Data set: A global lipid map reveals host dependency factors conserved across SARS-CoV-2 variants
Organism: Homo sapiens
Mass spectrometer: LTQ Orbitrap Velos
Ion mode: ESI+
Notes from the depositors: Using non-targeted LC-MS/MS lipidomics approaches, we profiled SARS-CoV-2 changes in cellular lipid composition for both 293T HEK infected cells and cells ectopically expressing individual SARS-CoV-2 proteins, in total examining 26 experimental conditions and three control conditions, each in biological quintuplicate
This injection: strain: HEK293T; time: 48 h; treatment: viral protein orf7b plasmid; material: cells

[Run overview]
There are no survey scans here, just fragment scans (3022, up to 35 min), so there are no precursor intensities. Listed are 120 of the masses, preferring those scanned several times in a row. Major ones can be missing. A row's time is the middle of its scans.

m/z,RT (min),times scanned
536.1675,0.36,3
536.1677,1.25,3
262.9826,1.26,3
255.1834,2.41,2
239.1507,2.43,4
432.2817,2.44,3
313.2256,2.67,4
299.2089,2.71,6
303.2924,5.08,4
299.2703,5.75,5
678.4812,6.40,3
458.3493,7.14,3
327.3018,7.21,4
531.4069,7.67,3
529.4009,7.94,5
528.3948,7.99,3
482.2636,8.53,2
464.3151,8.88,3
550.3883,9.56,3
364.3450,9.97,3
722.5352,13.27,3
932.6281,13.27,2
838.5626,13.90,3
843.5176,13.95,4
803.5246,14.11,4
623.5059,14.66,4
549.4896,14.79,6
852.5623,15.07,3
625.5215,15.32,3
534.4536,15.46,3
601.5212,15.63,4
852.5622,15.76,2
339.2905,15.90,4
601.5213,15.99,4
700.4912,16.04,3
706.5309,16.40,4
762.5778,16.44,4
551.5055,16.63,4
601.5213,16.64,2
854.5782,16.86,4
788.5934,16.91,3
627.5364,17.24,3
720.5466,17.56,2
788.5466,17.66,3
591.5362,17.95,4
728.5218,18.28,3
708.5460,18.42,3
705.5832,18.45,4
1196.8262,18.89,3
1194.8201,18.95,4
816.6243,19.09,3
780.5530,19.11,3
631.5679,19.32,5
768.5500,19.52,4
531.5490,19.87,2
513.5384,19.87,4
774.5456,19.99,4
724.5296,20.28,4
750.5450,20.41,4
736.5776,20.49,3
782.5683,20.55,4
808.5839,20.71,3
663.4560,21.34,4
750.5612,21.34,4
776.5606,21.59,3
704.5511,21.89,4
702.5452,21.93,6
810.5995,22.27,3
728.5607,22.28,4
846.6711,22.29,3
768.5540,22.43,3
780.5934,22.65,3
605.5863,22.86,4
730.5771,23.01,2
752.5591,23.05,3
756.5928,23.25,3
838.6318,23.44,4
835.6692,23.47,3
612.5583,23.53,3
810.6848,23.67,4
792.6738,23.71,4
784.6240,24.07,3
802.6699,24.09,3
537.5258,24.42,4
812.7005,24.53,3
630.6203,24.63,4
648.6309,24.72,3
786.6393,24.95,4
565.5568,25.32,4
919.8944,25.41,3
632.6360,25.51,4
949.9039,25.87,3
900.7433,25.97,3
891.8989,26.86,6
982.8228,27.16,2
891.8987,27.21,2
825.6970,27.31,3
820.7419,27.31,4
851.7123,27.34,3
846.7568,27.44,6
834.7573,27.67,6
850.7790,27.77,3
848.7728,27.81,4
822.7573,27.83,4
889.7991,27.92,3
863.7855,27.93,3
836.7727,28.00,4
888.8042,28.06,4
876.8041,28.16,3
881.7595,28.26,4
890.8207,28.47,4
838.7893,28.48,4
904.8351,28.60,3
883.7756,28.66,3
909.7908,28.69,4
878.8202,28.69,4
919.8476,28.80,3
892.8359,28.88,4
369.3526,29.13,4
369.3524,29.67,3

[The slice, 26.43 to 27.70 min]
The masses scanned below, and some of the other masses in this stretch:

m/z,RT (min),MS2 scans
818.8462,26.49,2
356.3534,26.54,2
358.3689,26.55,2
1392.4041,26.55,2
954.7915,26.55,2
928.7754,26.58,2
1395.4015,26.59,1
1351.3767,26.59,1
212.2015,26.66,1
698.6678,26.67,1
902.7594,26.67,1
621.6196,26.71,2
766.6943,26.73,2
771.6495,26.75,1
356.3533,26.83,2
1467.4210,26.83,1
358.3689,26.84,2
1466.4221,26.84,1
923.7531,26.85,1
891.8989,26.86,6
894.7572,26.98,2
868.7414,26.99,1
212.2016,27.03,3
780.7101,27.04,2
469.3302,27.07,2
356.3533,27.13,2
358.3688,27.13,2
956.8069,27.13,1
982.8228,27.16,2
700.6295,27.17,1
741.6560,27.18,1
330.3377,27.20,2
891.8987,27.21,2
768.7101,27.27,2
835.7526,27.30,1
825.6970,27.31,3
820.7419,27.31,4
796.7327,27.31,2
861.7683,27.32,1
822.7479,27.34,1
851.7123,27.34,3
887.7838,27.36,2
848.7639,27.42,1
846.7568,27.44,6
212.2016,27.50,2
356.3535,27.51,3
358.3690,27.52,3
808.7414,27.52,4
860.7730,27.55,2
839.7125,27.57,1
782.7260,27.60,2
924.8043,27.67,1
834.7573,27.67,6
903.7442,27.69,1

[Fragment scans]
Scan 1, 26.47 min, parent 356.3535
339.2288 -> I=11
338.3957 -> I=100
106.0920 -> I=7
Ion formula C22H46NO2+; adduct and structure open. Some main peaks are unassigned, so the spectrum may be mixed.

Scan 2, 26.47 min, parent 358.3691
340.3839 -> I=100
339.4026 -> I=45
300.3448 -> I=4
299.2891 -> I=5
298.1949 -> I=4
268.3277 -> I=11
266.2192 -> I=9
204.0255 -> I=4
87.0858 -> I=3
Best ion formula, uncertain: C22H48NO2+.

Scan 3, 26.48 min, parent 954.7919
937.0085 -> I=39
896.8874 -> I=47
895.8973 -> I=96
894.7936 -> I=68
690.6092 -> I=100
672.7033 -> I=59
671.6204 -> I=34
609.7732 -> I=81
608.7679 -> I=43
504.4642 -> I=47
Best ion formula, uncertain: C56H109NO8P+. This ion alone may not settle the call.

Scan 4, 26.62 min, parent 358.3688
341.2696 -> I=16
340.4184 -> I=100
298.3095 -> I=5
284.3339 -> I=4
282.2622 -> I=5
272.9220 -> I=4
Best ion formula, uncertain: C22H48NO2+. Some main peaks are unassigned, so the spectrum may be mixed.

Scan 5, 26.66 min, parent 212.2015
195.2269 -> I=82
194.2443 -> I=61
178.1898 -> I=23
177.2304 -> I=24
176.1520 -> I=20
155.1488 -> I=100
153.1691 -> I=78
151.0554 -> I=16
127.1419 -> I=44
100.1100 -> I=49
C13H26NO+; most likely C13H25NO as [M+H]+. No structure assigned. Some main peaks are unassigned, so the spectrum may be mixed.

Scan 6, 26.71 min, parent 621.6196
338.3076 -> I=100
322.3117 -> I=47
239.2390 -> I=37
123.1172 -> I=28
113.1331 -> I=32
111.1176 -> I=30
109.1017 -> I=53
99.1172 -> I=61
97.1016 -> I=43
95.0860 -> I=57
Small ions: 123.1172 C9H15+, 113.1331 C8H17+, 111.1176 C8H15+, 109.1017 C8H13+, 99.1172 C7H15+, 97.1016 C7H13+, 95.0860 C7H11+.

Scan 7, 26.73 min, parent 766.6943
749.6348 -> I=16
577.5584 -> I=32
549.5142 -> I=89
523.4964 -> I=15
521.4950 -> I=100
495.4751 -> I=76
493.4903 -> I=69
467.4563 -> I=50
Best ion formula, uncertain: C47H92NO6+.
Annotated peaks: 521.4950: C34H65O3+ | 577.5584: C38H73O3+

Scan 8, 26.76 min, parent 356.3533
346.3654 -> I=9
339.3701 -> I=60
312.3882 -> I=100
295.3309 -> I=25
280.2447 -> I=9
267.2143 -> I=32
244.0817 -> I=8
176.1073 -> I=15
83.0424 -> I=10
Best ion formula, uncertain: C22H46NO2+. Some main peaks are unassigned, so the spectrum may be mixed.

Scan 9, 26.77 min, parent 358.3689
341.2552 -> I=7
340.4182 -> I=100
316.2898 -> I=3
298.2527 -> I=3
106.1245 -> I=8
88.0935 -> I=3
Best ion formula, uncertain: C22H48NO2+. Some main peaks are unassigned, so the spectrum may be mixed.

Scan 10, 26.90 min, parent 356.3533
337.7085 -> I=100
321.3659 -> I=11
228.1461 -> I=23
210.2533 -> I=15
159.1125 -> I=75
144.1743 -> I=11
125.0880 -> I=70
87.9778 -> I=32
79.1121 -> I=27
Ion formula C22H46NO2+; adduct and structure open. Some main peaks are unassigned, so the spectrum may be mixed.

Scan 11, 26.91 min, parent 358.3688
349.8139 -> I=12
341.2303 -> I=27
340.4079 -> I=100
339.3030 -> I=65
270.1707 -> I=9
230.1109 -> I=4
Best ion formula, uncertain: C22H48NO2+.

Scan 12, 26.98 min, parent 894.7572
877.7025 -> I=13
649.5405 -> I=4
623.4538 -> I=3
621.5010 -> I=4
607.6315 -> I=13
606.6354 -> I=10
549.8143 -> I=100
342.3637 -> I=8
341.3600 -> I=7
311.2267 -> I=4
Best ion formula, uncertain: C57H100NO6+. Some main peaks are unassigned, so the spectrum may be mixed.

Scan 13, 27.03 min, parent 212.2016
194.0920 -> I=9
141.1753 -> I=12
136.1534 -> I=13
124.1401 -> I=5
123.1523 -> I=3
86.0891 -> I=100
Best ion formula, uncertain: C13H26NO+. Some main peaks are unassigned, so the spectrum may be mixed.

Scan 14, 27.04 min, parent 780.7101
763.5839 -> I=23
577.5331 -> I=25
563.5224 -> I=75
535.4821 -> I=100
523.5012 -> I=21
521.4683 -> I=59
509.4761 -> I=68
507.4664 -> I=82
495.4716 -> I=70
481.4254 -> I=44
Ion formula C48H94NO6+; adduct and structure open.

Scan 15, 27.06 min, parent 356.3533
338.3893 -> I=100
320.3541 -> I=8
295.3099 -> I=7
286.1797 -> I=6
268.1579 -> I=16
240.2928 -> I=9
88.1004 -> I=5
Ion formula C22H46NO2+; adduct and structure open. Some main peaks are unassigned, so the spectrum may be mixed.

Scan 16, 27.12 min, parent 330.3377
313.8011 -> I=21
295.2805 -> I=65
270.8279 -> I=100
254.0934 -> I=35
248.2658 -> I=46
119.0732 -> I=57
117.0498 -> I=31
Best ion formula, uncertain: C20H44NO2+. Some main peaks are unassigned, so the spectrum may be mixed.

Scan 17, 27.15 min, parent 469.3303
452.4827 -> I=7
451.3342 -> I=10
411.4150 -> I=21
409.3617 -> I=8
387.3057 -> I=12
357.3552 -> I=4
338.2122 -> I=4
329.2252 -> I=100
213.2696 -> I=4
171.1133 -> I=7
Best ion formula, uncertain: C28H46NaO4+. This scan alone may not settle the call.

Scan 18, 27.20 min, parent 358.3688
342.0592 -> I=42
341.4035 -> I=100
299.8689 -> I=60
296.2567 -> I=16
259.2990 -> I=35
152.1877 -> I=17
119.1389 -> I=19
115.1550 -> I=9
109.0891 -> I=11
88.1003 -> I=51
Best ion formula, uncertain: C22H48NO2+.

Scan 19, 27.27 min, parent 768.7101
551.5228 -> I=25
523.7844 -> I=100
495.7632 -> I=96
Best ion formula, uncertain: C47H94NO6+. Some main peaks are unassigned, so the spectrum may be mixed.

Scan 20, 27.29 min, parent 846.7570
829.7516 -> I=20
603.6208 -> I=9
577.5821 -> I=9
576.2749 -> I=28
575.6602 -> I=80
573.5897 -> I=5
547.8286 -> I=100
Best ion formula, uncertain: C53H100NO6+. This scan alone may not settle the call. Some main peaks are unassigned, so the spectrum may be mixed.

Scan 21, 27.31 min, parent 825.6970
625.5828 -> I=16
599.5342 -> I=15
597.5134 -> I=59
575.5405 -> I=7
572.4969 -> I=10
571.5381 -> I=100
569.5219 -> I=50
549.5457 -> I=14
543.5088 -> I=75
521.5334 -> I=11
Ion formula C51H94NaO6+; adduct and structure open. This scan alone may not settle the call.

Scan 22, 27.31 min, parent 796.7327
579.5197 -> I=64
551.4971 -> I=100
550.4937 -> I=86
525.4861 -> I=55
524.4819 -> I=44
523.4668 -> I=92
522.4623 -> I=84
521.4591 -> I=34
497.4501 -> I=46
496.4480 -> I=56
Not annotated.

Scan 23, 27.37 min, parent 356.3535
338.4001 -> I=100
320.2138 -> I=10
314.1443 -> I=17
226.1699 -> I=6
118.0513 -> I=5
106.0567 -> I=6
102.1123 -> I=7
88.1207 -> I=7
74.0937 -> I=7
Ion formula C22H46NO2+; adduct and structure open. Some main peaks are unassigned, so the spectrum may be mixed.

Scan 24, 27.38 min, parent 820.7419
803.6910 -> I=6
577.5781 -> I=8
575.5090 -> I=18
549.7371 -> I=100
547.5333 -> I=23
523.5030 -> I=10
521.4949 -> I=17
Best ion formula, uncertain: C51H98NO6+.

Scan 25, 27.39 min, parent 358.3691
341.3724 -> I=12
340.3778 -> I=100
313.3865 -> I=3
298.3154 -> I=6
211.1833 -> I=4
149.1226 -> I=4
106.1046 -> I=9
Best ion formula, uncertain: C22H48NO2+.

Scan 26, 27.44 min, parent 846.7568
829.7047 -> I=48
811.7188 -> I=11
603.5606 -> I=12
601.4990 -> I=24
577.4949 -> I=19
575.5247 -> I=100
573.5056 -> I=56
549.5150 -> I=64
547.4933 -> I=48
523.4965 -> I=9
Best ion formula, uncertain: C53H100NO6+.

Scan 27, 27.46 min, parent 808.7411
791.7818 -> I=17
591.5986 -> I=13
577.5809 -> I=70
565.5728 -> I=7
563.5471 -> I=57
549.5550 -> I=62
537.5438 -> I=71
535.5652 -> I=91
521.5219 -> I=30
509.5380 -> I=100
Ion formula C50H98NO6+; adduct and structure open. This scan alone may not settle the call.

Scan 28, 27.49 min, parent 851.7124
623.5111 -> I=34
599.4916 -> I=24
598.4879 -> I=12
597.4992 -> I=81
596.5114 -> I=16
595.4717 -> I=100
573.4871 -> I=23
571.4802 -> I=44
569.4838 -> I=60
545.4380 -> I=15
Ion formula C53H96NaO6+; adduct and structure open. This scan alone may not settle the call.

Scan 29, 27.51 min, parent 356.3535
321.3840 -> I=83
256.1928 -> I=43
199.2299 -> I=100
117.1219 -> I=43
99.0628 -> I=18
Ion formula C22H46NO2+; adduct and structure open. Some main peaks are unassigned, so the spectrum may be mixed.

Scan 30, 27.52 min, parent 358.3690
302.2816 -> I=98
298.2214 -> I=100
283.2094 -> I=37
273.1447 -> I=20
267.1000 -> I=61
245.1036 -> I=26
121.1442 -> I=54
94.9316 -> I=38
Best ion formula, uncertain: C22H48NO2+.

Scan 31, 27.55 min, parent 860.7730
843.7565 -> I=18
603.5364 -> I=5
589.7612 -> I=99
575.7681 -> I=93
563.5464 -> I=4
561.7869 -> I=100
Ion formula C54H102NO6+; adduct and structure open. This scan alone may not settle the call.

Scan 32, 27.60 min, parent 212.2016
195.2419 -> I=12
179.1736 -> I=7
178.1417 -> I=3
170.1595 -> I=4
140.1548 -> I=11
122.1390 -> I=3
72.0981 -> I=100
Best ion formula, uncertain: C13H26NO+. Some main peaks are unassigned, so the spectrum may be mixed.

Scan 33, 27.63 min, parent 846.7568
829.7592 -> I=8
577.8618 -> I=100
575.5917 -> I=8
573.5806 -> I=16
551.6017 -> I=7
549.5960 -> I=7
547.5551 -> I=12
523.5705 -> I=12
Best ion formula, uncertain: C53H100NO6+. This scan alone may not settle the call. Some main peaks are unassigned, so the spectrum may be mixed.

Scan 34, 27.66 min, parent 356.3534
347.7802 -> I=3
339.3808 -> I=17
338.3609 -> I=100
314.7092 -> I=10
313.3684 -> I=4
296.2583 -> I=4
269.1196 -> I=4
Best ion formula, uncertain: C22H46NO2+. Some main peaks are unassigned, so the spectrum may be mixed.

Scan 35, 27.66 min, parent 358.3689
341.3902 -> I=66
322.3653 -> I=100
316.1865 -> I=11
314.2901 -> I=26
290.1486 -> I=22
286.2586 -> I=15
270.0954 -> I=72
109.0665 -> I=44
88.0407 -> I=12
Best ion formula, uncertain: C22H48NO2+.

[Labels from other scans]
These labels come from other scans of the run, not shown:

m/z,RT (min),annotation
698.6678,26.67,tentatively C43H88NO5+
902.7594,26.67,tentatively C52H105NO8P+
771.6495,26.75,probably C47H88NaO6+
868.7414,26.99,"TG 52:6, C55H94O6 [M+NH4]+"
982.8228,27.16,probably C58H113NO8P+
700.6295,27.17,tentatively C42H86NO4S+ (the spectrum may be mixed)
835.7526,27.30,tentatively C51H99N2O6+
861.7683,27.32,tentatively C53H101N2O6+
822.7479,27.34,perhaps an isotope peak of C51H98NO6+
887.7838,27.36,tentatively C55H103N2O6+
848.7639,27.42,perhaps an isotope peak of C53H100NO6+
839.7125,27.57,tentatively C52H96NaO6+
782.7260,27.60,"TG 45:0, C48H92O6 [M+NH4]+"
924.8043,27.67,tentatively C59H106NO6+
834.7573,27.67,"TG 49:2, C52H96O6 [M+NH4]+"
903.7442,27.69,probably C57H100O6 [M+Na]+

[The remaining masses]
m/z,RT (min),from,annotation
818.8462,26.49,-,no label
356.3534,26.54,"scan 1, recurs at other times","probably C22H46NO2+ (the spectrum may be mixed) (perhaps background, or a peak's tail)"
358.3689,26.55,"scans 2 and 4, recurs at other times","tentatively C22H48NO2+ (perhaps background, or a peak's tail)"
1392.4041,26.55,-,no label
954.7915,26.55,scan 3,tentatively C56H109NO8P+
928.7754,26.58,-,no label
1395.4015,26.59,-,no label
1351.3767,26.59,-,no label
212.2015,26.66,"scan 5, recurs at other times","probably C13H25NO [M+H]+ (the spectrum may be mixed) (perhaps background, or a peak's tail)"
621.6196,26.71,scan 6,no label
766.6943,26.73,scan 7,tentatively C47H92NO6+
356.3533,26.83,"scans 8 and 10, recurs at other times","tentatively C22H46NO2+ (the spectrum may be mixed) (perhaps background, or a peak's tail)"
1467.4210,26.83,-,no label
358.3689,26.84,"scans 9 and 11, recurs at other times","tentatively C22H48NO2+ (the spectrum may be mixed) (perhaps background, or a peak's tail)"
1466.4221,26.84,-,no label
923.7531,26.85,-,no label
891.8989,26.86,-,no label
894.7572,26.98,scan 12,tentatively C57H100NO6+ (the spectrum may be mixed)
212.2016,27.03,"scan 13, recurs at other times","tentatively C13H26NO+ (the spectrum may be mixed) (perhaps background, or a peak's tail)"
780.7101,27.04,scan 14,probably C48H94NO6+
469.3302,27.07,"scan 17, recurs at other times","tentatively C28H46NaO4+ (perhaps background, or a peak's tail)"
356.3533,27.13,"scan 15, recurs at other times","probably C22H46NO2+ (the spectrum may be mixed) (perhaps background, or a peak's tail)"
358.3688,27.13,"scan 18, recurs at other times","tentatively C22H48NO2+ (perhaps background, or a peak's tail)"
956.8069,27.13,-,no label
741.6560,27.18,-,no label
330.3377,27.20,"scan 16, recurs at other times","tentatively C20H44NO2+ (the spectrum may be mixed) (perhaps background, or a peak's tail)"
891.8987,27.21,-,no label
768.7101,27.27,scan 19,tentatively C47H94NO6+ (the spectrum may be mixed)
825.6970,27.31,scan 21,probably C51H94NaO6+
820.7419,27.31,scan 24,tentatively C51H98NO6+
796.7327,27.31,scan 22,no label
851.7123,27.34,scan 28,probably C53H96NaO6+
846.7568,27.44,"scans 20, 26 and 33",tentatively C53H100NO6+ (the spectrum may be mixed)
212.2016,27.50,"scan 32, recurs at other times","tentatively C13H26NO+ (the spectrum may be mixed) (perhaps background, or a peak's tail)"
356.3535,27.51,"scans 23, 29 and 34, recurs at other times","probably C22H46NO2+ (the spectrum may be mixed) (perhaps background, or a peak's tail)"
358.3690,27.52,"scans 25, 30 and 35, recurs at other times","tentatively C22H48NO2+ (perhaps background, or a peak's tail)"
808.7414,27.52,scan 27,probably C50H98NO6+
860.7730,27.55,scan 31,probably C54H102NO6+